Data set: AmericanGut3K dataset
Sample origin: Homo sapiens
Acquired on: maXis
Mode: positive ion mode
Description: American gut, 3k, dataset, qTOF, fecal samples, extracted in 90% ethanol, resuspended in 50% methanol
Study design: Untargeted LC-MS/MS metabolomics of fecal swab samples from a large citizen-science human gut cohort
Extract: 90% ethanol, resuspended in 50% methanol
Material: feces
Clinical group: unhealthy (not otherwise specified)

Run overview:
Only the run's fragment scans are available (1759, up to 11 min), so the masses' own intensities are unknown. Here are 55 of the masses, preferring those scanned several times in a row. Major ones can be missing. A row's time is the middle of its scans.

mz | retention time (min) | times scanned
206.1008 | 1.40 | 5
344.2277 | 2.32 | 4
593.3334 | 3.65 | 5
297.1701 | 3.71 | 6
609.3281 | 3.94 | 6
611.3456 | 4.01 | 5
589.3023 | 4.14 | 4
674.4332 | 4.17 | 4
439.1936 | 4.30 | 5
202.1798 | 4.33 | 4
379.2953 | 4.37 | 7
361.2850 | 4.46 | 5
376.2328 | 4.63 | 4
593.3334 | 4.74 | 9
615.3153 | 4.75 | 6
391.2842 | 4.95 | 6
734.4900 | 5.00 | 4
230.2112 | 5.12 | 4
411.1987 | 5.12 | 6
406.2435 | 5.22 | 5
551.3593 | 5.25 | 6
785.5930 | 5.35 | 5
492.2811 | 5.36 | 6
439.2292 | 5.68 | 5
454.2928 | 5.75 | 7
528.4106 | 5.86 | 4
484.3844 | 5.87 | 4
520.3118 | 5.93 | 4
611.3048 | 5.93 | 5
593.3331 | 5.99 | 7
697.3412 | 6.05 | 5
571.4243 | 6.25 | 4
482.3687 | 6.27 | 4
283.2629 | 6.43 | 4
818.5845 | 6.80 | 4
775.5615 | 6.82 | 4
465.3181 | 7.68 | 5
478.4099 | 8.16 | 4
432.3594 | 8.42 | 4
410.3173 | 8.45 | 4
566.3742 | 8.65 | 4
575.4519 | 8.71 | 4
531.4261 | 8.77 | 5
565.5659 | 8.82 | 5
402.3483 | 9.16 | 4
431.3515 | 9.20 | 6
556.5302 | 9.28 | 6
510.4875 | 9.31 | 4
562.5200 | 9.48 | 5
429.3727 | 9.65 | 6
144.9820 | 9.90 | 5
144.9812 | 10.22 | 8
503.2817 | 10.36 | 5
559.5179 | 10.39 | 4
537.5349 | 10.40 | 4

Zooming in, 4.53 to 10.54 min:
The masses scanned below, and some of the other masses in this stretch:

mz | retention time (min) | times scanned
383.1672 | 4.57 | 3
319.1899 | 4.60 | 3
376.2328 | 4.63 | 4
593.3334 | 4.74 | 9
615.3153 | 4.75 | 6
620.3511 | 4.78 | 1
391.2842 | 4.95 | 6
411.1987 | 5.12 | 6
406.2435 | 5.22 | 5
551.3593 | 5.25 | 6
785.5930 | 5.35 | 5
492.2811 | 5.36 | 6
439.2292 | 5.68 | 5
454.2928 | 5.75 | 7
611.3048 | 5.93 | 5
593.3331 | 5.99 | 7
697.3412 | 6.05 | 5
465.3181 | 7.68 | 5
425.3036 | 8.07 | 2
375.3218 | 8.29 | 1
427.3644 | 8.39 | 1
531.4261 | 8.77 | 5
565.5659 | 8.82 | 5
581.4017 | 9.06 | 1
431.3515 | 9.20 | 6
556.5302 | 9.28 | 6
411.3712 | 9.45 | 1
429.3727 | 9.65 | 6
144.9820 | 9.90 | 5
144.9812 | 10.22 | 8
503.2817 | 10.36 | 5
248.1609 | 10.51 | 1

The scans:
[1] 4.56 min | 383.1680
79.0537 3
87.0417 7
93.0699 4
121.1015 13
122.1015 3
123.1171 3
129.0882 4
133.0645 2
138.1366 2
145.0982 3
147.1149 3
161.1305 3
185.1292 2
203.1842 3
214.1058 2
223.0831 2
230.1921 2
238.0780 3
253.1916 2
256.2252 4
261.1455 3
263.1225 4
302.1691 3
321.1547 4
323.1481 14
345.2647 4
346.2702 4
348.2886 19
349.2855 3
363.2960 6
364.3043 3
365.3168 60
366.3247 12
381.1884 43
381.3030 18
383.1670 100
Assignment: The ion is C17H28NaO8+. This scan alone may not settle the call. Much of the strong signal is not assigned to this ion.

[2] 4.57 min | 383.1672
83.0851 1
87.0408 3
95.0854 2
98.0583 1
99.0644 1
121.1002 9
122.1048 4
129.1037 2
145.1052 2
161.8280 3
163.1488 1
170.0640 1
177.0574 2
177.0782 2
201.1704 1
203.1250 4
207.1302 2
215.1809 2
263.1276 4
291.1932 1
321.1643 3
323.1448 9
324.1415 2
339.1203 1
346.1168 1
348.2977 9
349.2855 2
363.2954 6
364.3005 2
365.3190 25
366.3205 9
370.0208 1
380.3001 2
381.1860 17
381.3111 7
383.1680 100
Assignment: Ion formula probably C17H28NaO8+. This scan alone may not settle the call.

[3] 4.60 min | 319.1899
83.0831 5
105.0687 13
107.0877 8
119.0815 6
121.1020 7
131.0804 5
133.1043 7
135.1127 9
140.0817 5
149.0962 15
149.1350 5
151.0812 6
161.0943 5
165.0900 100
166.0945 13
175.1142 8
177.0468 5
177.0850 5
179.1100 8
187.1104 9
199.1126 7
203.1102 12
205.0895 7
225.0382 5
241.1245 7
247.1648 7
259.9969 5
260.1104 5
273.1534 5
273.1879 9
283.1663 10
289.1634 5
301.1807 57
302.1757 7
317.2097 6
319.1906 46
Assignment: C19H27O4+; most likely C19H26O4 as [M+H]+. No structure assigned. Confidence 0.74.
Fragment ions:
- 105.0687 C8H9+
- 149.0962 C10H13O+
- 165.0900 C10H13O2+
- 187.1104 C13H15O+
- 199.1126 C14H15O+
- 301.1807 C19H25O3+ loss of H2O
- 319.1906 C19H27O4+ precursor

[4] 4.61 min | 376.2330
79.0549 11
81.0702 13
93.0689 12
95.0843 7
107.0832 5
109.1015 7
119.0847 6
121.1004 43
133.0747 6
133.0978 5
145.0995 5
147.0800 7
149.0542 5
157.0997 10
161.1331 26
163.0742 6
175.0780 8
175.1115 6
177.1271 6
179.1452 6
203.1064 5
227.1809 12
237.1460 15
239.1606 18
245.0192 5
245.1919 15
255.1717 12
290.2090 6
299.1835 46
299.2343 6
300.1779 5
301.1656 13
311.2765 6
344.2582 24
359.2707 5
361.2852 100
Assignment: C18H34NO7+; most likely C18H30O7 as [M+NH4]+. No structure assigned.

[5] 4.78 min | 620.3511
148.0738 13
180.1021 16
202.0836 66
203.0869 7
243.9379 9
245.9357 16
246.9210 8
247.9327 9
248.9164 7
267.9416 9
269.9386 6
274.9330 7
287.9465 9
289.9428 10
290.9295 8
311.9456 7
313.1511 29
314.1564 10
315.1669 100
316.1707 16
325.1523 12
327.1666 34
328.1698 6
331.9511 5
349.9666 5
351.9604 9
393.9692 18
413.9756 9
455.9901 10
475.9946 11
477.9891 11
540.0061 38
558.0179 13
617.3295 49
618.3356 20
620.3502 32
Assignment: [M+Na]+ of C33H48N4O6; best candidate, uncertain: Stercobilinogen, CCC1C(=O)NC(Cc2[nH]c(Cc3[nH]c(CC4NC(=O)C(C)C4CC)c(C)c3CCC(=O)O)c(CCC(=O)O)c2C)C1C. The selected precursor is its M+1 isotope peak. Confidence 0.62.

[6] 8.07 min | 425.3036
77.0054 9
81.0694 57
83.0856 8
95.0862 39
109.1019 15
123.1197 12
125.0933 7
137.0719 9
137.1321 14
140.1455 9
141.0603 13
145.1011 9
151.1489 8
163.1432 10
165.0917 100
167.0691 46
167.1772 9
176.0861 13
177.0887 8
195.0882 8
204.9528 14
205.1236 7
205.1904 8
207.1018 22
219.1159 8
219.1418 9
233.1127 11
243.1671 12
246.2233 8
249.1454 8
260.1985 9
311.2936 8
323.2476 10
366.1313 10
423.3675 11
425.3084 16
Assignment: Ion formula probably C26H42NaO3+. Another ion of the same compound would help confirm this. Confidence 0.69.
Fragment ions:
- 81.0694 C6H9+
- 83.0856 C6H11+
- 95.0862 C7H11+
- 109.1019 C8H13+
- 125.0933 C6H14NaO+
- 137.1321 C10H17+
- 145.1011 C11H13+
- 165.0917 C10H13O2+
- 167.0691 C9H11O3+
- 177.0887 C9H14NaO2+
- 207.1018 C12H15O3+
- 249.1454 C13H22NaO3+
- 311.2936 C20H39O2+

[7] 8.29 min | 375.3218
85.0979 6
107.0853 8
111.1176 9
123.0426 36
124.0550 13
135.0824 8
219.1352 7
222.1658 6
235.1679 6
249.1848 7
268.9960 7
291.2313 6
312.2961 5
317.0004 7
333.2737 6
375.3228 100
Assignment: Neutral losses: C3H6 to 333.2737. By mass alone: 107.0853 C8H11+.

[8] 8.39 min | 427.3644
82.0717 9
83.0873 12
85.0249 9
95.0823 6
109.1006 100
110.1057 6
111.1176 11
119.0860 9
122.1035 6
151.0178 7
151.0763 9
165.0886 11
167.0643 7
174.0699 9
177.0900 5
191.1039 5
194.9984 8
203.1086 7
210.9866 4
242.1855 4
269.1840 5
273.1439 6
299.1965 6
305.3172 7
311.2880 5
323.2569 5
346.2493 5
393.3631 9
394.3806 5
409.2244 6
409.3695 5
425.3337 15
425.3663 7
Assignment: By mass alone: 119.0860 C9H11+, 111.1176 C8H15+, 109.1006 C8H13+.

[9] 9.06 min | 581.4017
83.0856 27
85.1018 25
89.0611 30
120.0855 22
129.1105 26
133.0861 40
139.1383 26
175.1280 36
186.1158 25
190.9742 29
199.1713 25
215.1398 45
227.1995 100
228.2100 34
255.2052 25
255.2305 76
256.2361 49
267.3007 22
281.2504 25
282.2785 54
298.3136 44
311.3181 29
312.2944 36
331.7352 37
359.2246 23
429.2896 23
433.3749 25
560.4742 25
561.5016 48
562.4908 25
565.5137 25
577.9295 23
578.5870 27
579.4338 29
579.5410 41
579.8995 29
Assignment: By mass alone: 133.0861 C6H13O3+, 85.1018 C6H13+, 83.0856 C6H11+. Often a marker: 133.0861 (polyethylene glycol unit); isomers are possible.

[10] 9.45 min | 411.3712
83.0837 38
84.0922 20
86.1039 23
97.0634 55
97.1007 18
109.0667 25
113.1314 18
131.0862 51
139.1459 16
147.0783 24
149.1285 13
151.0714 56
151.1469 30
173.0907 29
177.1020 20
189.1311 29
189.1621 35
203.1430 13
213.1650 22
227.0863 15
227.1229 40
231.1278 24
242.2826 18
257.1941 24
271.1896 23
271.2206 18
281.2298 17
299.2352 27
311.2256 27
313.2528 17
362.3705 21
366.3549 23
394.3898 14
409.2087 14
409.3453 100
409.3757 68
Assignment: By mass alone: 131.0862 C10H11+, 113.1314 C8H17+, 97.1007 C7H13+.

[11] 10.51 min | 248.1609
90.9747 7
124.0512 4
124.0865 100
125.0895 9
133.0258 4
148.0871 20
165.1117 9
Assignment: Tentative formulas, best first: C10H22N3O4+ 0.28.

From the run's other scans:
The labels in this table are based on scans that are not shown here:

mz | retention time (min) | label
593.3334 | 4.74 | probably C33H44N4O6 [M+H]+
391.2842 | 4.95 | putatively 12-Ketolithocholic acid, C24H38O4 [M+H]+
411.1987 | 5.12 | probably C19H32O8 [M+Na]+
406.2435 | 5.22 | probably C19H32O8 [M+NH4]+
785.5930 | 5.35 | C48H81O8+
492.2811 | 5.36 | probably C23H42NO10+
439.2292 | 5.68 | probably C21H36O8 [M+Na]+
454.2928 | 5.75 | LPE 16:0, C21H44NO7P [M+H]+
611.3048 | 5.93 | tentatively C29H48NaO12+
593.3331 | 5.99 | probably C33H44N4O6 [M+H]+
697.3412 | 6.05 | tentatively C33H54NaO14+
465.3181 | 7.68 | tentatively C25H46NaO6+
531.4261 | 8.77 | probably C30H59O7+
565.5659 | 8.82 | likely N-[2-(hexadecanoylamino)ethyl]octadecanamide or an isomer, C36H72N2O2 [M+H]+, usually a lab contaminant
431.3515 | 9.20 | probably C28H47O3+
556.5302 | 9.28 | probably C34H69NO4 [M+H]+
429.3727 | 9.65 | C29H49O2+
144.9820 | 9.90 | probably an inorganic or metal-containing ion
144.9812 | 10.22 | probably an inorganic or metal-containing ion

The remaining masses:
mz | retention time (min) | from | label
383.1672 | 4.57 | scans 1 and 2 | probably C17H28NaO8+ (the spectrum may be mixed)
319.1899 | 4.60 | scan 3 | probably C19H26O4 [M+H]+
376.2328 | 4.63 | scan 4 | probably C18H30O7 [M+NH4]+
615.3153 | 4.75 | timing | probably [M+Na]+ of the molecule that gives 593.3334 (C33H44N4O6)
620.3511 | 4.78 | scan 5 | perhaps an isotope peak of C33H48N4NaO6+
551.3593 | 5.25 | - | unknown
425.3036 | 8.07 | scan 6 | tentatively C26H42NaO3+
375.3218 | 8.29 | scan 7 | unknown
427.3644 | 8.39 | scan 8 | unknown
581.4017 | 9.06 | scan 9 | unknown
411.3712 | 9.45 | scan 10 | unknown
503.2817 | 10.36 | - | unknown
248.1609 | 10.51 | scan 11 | unknown

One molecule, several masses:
- At 4.74 min, 2 masses probably come from one molecule, C33H44N4O6: 593.3334 [M+H]+ and 615.3153 [M+Na]+.